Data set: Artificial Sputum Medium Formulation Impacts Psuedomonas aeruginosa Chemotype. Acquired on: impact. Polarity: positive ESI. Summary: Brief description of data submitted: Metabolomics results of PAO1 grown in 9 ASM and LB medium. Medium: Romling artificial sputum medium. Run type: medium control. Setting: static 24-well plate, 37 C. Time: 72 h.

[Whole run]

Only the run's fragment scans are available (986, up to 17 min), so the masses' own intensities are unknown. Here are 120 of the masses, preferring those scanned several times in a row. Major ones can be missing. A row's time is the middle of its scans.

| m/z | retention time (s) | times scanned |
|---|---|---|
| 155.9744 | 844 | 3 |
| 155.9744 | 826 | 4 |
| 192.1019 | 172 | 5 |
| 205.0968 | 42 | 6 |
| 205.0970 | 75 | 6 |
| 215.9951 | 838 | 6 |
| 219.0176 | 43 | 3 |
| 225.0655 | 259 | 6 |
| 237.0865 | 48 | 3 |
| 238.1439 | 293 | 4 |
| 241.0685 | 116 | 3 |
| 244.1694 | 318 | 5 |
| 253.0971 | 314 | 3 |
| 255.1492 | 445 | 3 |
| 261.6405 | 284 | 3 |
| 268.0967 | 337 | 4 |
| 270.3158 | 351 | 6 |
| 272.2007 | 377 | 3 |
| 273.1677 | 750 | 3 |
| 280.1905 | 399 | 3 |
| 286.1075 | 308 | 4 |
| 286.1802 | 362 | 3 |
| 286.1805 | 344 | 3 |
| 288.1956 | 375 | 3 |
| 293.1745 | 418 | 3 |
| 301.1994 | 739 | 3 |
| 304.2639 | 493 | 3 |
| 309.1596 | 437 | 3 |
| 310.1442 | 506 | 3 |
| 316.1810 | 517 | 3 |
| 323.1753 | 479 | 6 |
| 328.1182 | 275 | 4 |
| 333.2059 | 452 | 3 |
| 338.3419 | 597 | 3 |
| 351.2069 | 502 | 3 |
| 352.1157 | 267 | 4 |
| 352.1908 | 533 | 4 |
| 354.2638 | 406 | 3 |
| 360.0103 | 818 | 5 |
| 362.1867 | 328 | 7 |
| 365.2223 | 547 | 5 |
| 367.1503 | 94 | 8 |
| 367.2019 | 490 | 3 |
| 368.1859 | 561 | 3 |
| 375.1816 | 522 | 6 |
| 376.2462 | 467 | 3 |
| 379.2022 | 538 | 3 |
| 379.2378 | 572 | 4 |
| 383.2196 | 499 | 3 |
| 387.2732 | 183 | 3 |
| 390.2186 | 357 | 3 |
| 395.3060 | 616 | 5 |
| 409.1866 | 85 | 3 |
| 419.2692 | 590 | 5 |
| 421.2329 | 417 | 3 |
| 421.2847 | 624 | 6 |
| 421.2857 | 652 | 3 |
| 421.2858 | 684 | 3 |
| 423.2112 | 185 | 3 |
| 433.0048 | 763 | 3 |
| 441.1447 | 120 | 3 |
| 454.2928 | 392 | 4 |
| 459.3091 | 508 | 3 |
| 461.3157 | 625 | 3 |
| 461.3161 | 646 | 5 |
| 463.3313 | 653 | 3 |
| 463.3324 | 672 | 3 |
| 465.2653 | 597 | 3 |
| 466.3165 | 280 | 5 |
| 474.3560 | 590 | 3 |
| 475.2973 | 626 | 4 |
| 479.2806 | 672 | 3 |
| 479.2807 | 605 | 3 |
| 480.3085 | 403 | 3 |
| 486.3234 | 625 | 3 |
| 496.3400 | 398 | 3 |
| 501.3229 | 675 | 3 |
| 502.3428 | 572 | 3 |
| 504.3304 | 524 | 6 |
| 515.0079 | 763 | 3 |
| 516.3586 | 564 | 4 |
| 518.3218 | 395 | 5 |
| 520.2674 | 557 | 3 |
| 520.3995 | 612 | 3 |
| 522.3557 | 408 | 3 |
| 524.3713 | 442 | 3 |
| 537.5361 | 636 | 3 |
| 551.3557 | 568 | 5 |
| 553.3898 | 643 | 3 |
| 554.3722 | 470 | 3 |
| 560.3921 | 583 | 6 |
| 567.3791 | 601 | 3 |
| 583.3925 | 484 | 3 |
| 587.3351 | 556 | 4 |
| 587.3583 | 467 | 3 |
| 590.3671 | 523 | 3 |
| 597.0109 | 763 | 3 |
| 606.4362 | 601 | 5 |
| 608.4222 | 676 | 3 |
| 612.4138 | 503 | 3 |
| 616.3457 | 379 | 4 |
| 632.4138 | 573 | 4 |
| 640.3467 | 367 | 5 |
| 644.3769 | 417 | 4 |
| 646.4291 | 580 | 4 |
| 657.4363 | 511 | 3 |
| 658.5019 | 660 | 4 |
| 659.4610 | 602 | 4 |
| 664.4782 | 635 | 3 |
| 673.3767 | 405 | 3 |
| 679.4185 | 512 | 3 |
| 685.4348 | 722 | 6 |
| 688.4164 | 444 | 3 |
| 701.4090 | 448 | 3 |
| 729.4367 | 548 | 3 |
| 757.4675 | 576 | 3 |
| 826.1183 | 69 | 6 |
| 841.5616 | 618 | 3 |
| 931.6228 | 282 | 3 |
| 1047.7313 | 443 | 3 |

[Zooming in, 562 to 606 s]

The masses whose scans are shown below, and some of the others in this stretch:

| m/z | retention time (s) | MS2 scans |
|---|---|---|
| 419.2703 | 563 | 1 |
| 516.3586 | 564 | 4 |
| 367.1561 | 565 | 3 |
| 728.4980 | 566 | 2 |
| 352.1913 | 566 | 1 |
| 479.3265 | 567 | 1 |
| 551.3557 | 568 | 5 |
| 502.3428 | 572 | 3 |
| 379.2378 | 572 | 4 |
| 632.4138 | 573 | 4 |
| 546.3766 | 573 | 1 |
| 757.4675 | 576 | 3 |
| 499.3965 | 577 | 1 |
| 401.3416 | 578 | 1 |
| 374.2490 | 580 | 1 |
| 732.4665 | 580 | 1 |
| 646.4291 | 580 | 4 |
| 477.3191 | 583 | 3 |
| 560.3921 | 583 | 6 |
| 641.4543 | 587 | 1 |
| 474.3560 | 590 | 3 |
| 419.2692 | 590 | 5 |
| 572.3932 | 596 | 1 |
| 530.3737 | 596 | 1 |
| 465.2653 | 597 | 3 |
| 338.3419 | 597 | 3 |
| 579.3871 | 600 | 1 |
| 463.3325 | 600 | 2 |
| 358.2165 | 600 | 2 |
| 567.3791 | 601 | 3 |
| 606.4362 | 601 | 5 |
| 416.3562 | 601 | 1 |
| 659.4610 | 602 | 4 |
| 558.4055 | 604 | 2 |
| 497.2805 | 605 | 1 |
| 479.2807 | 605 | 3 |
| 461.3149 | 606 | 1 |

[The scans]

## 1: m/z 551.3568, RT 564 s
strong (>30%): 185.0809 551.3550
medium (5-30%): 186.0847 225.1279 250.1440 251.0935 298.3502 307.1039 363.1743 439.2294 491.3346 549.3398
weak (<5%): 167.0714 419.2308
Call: Best ion formula, uncertain: C29H52NaO8+. A better scan would help confirm this.

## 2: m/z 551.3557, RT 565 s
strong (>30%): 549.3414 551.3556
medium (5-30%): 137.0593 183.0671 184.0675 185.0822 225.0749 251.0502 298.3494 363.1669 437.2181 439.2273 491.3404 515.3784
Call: Best ion formula, uncertain: C29H52NaO8+. A better scan would help confirm this.

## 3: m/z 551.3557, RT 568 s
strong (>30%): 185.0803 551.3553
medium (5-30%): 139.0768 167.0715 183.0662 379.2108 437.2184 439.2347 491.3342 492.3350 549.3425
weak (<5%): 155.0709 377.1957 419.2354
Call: Best ion formula, uncertain: C29H52NaO8+. A better scan would help confirm this.

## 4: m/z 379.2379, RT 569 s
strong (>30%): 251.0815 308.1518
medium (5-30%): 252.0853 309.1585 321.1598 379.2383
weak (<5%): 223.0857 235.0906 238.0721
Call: [M+H]+ of C24H30N2O2; best candidate, uncertain: 1,4-bis(pentylamino)anthracene-9,10-dione, CCCCCNc1ccc(NCCCCC)c2c1C(=O)c1ccccc1C2=O. Estimated probability 0.51. Likely class: Anthracenes.
Chance of each structure for C24H30N2O2 [M+H]+:
1,4-bis(pentylamino)anthracene-9,10-dione, CCCCCNc1ccc(NCCCCC)c2c1C(=O)c1ccccc1C2=O (51%)
1,4-bis(3-methylbutylamino)anthracene-9,10-dione, CC(C)CCNc1ccc(NCCC(C)C)c2c1C(=O)c1ccccc1C2=O (10%)
something else (39%)
Assigned peaks:
379.2383 C24H31N2O2+ precursor
321.1598 C20H21N2O2+ (loss of C4H10)
308.1518 C19H20N2O2+•
251.0815 C15H11N2O2+ (loss of C9H20)

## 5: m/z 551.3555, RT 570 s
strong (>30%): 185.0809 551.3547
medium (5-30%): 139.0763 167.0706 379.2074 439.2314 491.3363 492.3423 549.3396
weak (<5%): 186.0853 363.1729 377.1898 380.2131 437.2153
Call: Ion C29H52NaO8+, likely [M+Na]+ of C29H52O8; structure open. Estimated probability 0.83.
Assigned peaks:
551.3547 C29H52NaO8+ precursor
491.3363 C27H48NaO6+ (loss of C2H4O2)
439.2314 C21H36NaO8+ (loss of C8H16)
437.2153 C21H34NaO8+ (loss of C8H18)
185.0809 C9H13O4+
167.0706 C9H11O3+
139.0763 C8H11O2+

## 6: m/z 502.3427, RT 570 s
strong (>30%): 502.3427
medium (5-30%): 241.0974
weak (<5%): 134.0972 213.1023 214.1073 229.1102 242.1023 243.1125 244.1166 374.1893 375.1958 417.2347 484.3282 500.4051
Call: By mass alone: 134.0972 C9H12N+. No confident formula. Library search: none.

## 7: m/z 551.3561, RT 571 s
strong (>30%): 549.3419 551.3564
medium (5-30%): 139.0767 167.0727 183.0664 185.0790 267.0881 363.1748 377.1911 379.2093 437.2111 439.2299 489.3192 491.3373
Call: Best ion formula, uncertain: C31H51O8+. A better scan would help confirm this.

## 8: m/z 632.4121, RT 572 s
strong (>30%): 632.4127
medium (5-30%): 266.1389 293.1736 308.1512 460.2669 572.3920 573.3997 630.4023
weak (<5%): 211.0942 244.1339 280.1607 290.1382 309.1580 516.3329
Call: Best ion formula, uncertain: C34H59NNaO8+. Estimated probability 0.58.
Assigned peaks:
632.4127 C34H59NNaO8+ precursor
573.3997 C32H56NNaO6+•
572.3920 C32H55NNaO6+ (loss of C2H4O2)
516.3329 C28H47NNaO6+ (loss of C6H12O2)
460.2669 C24H39NNaO6+ (loss of C10H20O2)
309.1580 C16H23NO5+•
308.1512 C16H22NO5+
293.1736 C15H26NaO4+
266.1389 C14H20NO4+
244.1339 C15H18NO2+
211.0942 C9H16NaO4+

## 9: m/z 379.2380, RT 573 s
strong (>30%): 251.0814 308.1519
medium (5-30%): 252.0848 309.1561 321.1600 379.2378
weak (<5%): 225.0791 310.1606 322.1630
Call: The ion is C24H31N2O2+. Estimated probability 1.00. Likely class: Anthracenes.
Assigned peaks:
379.2378 C24H31N2O2+ precursor
321.1600 C20H21N2O2+ (loss of C4H10)
308.1519 C19H20N2O2+•
251.0814 C15H11N2O2+ (loss of C9H20)

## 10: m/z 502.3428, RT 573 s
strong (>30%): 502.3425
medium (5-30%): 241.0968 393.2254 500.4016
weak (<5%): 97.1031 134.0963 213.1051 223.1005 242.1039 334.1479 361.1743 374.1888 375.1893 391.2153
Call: By mass alone: 134.0963 C9H12N+. No confident formula. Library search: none.

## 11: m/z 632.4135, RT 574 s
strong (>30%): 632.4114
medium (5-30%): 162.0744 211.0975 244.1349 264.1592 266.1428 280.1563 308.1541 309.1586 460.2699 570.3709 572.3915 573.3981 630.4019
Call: No confident formula. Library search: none.

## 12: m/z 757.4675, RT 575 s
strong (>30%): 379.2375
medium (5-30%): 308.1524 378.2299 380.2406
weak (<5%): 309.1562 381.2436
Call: Appears at about the same time as scan 4, and together they fit one molecule, C24H30N2O2, as [M+H]+ there and [2M+H]+ here. That would make the ion C48H61N4O4+.
Assigned peaks:
379.2375 C24H31N2O2+
378.2299 C24H30N2O2+•

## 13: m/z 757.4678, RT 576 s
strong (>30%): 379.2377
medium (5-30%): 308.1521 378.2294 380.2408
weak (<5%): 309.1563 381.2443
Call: Comes out with scan 4, and together they fit one molecule, C24H30N2O2, as [M+H]+ there and [2M+H]+ here. The ion is then C48H61N4O4+.
Assigned peaks:
379.2377 C24H31N2O2+

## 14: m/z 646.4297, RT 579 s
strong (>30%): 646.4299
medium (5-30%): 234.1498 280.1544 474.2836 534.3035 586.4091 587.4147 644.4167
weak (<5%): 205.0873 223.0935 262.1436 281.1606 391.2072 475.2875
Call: Best ion formula, uncertain: C35H61NNaO8+. A better scan would help confirm this. Estimated probability 0.71.
Assigned peaks:
646.4299 C35H61NNaO8+ precursor
586.4091 C33H57NNaO6+ (loss of C2H4O2)
534.3035 C27H45NNaO8+ (loss of C8H16)
474.2836 C25H41NNaO6+ (loss of C10H20O2)
280.1544 C15H22NO4+
262.1436 C15H20NO3+
234.1498 C14H20NO2+
205.0873 C12H13O3+

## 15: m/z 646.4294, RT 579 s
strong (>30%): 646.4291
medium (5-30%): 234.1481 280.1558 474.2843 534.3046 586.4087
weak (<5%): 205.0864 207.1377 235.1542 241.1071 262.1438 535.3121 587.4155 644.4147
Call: Ion C35H61NNaO8+, likely [M+Na]+ of C35H61NO8; structure open. A better scan would help confirm this. Estimated probability 0.70.
Assigned peaks:
646.4291 C35H61NNaO8+ precursor
587.4155 C33H58NNaO6+•
586.4087 C33H57NNaO6+ (loss of C2H4O2)
535.3121 C27H46NNaO8+•
534.3046 C27H45NNaO8+ (loss of C8H16)
474.2843 C25H41NNaO6+ (loss of C10H20O2)
280.1558 C15H22NO4+
262.1438 C15H20NO3+
241.1071 C12H17O5+
234.1481 C12H21NNaO2+
207.1377 C13H19O2+
205.0864 C12H13O3+

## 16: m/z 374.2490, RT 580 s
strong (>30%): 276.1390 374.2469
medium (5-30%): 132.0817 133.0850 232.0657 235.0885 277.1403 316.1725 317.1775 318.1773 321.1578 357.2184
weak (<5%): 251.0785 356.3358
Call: By mass alone: 132.0817 C9H10N+. Candidate ion formulas, none certain: C26H32NO+ 0.26. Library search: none.

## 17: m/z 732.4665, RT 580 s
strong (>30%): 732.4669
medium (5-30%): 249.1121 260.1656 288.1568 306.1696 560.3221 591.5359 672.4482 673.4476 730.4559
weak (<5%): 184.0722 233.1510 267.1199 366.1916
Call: Neutral losses: C2H4O2 to 672.4482. No confident formula. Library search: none.

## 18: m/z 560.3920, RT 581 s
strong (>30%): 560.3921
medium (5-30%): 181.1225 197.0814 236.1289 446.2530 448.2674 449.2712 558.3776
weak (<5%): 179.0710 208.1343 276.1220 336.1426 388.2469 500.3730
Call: Neutral losses: C2H4O2 to 500.3730. No confident formula. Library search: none.

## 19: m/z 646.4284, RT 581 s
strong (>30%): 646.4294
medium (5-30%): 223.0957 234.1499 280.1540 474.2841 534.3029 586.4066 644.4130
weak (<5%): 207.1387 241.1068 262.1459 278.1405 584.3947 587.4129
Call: Ion C35H61NNaO8+, likely [M+Na]+ of C35H61NO8; structure open. A better scan would help confirm this. Estimated probability 0.74.
Assigned peaks:
646.4294 C35H61NNaO8+ precursor
534.3029 C27H45NNaO8+ (loss of C8H16)
474.2841 C25H41NNaO6+ (loss of C10H20O2)
278.1405 C15H20NO4+
241.1068 C12H17O5+
234.1499 C14H20NO2+
223.0957 C10H16NaO4+
207.1387 C13H19O2+

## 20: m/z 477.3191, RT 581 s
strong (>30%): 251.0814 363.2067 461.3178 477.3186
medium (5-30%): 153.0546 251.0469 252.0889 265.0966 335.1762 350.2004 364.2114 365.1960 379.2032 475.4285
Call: Best ion formula, uncertain: C26H46NaO6+. A better scan would help confirm this. Much of the strong signal is not assigned to this ion.

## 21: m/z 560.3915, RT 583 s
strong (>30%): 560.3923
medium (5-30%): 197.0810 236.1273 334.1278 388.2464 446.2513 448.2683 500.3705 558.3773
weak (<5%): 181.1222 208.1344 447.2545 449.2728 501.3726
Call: Ion C31H55NNaO6+, likely [M+Na]+ of C31H55NO6; structure open. A better scan would help confirm this. Estimated probability 0.78.
Assigned peaks:
560.3923 C31H55NNaO6+ precursor
500.3705 C29H51NNaO4+ (loss of C2H4O2)
448.2683 C23H39NNaO6+ (loss of C8H16)
446.2513 C23H37NNaO6+ (loss of C8H18)
388.2464 C21H35NNaO4+ (loss of C10H20O2)
334.1278 C15H21NNaO6+
236.1273 C11H19NNaO3+
208.1344 C12H18NO2+
197.0810 C10H13O4+
181.1222 C11H17O2+

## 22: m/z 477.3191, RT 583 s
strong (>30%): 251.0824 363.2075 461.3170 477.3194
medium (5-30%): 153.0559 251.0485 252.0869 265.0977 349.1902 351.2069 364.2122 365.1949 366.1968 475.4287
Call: Best ion formula, uncertain: C26H46NaO6+. A better scan would help confirm this. Much of the strong signal is not assigned to this ion.

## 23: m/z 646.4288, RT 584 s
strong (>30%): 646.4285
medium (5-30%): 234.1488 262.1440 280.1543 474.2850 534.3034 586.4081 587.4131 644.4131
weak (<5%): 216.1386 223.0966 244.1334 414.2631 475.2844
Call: Best ion formula, uncertain: C35H61NNaO8+. Estimated probability 0.69.
Assigned peaks:
646.4285 C35H61NNaO8+ precursor
586.4081 C33H57NNaO6+ (loss of C2H4O2)
534.3034 C27H45NNaO8+ (loss of C8H16)
474.2850 C25H41NNaO6+ (loss of C10H20O2)
414.2631 C23H37NNaO4+
280.1543 C15H22NO4+
262.1440 C15H20NO3+
244.1334 C15H18NO2+
234.1488 C14H20NO2+
223.0966 C12H15O4+
216.1386 C14H18NO+

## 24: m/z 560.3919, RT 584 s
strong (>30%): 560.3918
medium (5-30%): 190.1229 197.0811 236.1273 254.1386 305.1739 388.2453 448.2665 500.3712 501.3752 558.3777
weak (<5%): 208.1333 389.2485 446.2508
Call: Ion C31H55NNaO6+, likely [M+Na]+ of C31H55NO6; structure open. Estimated probability 0.83.
Assigned peaks:
560.3918 C31H55NNaO6+ precursor
500.3712 C29H51NNaO4+ (loss of C2H4O2)
448.2665 C23H39NNaO6+ (loss of C8H16)
446.2508 C23H37NNaO6+ (loss of C8H18)
388.2453 C21H35NNaO4+ (loss of C10H20O2)
305.1739 C16H26NaO4+
254.1386 C13H20NO4+
236.1273 C11H19NNaO3+
208.1333 C12H18NO2+
197.0811 C10H13O4+
190.1229 C12H16NO+

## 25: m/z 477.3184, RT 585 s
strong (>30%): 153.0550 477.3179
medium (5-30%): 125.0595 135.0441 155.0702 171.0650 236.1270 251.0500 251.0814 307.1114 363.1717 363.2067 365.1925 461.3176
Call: Ion C26H46NaO6+, likely [M+Na]+ of C26H46O6; structure open. A better scan would help confirm this. Estimated probability 0.84.
Assigned peaks:
477.3179 C26H46NaO6+ precursor
171.0650 C8H11O4+
155.0702 C8H11O3+
153.0550 C8H9O3+
135.0441 C8H7O2+
125.0595 C7H9O2+

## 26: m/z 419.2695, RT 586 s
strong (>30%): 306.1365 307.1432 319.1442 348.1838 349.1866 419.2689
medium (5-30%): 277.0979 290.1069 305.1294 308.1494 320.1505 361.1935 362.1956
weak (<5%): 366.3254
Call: Ion C27H35N2O2+, likely [M+H]+ of C27H34N2O2; structure open. Estimated probability 0.98.
Assigned peaks:
419.2689 C27H35N2O2+ precursor
361.1935 C23H25N2O2+ (loss of C4H10)
348.1838 C22H24N2O2+•
319.1442 C20H19N2O2+ (loss of C7H16)
306.1365 C19H18N2O2+•
305.1294 C19H17N2O2+ (loss of C8H18)
277.0979 C17H13N2O2+ (loss of C10H22)

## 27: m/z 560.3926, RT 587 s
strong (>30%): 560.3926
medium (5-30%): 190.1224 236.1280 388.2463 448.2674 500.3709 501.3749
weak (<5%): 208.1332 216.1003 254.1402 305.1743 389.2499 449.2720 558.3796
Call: Ion C31H55NNaO6+, likely [M+Na]+ of C31H55NO6; structure open. Estimated probability 0.83.
Assigned peaks:
560.3926 C31H55NNaO6+ precursor
500.3709 C29H51NNaO4+ (loss of C2H4O2)
448.2674 C23H39NNaO6+ (loss of C8H16)
388.2463 C21H35NNaO4+ (loss of C10H20O2)
254.1402 C13H20NO4+
236.1280 C13H18NO3+
216.1003 C11H15NNaO2+
208.1332 C12H18NO2+
190.1224 C12H16NO+

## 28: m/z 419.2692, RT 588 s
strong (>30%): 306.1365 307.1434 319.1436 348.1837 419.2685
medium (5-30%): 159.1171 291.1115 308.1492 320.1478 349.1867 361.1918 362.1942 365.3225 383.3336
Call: Ion C27H35N2O2+, likely [M+H]+ of C27H34N2O2; structure open. Estimated probability 0.98.
Assigned peaks:
419.2685 C27H35N2O2+ precursor
361.1918 C23H25N2O2+ (loss of C4H10)
348.1837 C22H24N2O2+•
319.1436 C20H19N2O2+ (loss of C7H16)
306.1365 C19H18N2O2+•
159.1171 C12H15+

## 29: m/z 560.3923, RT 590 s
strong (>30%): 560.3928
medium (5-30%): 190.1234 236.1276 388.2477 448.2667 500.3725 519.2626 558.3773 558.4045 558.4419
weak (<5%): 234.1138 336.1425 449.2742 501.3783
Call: Best ion formula, uncertain: C31H55NNaO6+. A better scan would help confirm this.

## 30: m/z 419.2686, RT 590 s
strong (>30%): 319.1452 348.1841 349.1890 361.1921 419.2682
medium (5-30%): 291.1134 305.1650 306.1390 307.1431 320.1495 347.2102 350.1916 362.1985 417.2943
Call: Ion C27H35N2O2+, likely [M+H]+ of C27H34N2O2; structure open. Estimated probability 0.95.
Assigned peaks:
419.2682 C27H35N2O2+ precursor
362.1985 C23H26N2O2+•
361.1921 C23H25N2O2+ (loss of C4H10)
348.1841 C22H24N2O2+•
319.1452 C20H19N2O2+ (loss of C7H16)
305.1650 C20H21N2O+ (loss of C7H14O)
291.1134 C18H15N2O2+ (loss of C9H20)

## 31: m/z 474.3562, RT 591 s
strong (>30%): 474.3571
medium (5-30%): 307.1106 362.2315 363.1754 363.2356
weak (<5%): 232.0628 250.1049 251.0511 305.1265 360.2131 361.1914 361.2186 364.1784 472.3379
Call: Best ion formula, uncertain: C29H48NO4+. A better scan would help confirm this.

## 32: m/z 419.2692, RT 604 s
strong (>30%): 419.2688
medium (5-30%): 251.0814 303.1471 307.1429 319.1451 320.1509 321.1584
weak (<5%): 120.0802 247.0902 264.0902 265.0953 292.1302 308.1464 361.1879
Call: Best ion formula, uncertain: C27H35N2O2+. A better scan would help confirm this.

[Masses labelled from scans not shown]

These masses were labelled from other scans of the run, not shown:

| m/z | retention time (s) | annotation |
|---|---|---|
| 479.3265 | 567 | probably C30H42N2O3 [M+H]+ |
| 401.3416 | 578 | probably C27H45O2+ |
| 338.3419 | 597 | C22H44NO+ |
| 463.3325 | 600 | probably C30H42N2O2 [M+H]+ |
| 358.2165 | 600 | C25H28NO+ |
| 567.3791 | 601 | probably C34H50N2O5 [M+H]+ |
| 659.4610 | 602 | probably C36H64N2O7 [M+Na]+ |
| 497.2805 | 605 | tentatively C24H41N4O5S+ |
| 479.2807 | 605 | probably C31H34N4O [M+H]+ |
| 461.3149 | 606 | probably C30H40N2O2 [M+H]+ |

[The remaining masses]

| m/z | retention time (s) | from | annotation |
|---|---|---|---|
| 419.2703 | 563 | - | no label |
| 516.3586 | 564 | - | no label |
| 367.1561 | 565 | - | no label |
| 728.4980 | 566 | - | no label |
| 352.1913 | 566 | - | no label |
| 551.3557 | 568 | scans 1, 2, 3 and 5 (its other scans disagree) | probably C29H52O8 [M+Na]+ |
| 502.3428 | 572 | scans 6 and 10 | no label |
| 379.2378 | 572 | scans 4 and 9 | tentatively 1,4-bis(pentylamino)anthracene-9,10-dione, C24H30N2O2 [M+H]+, usually a lab contaminant |
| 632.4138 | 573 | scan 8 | tentatively C34H59NNaO8+ |
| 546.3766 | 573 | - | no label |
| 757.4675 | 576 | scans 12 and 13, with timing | probably [2M+H]+ of the molecule that gives 379.2378 (tentatively 1,4-bis(pentylamino)anthracene-9,10-dione), usually a lab contaminant |
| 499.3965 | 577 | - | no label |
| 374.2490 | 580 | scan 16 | no label |
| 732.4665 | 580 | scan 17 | no label |
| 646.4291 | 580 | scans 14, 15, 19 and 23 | probably C35H61NO8 [M+Na]+ |
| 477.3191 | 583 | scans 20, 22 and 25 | probably C26H46O6 [M+Na]+ |
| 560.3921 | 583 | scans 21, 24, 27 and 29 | probably C31H55NO6 [M+Na]+ |
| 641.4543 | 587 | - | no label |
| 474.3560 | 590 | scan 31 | tentatively C29H48NO4+ |
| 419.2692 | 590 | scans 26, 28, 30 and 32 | probably C27H34N2O2 [M+H]+ |
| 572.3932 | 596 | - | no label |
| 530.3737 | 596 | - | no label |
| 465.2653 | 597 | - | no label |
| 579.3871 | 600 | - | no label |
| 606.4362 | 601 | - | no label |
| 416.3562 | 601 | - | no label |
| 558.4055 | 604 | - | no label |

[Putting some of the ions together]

- At 572 s, 2 masses probably come from one molecule, tentatively 1,4-bis(pentylamino)anthracene-9,10-dione (C24H30N2O2), usually a lab contaminant: 379.2378 [M+H]+ and 757.4675 [2M+H]+.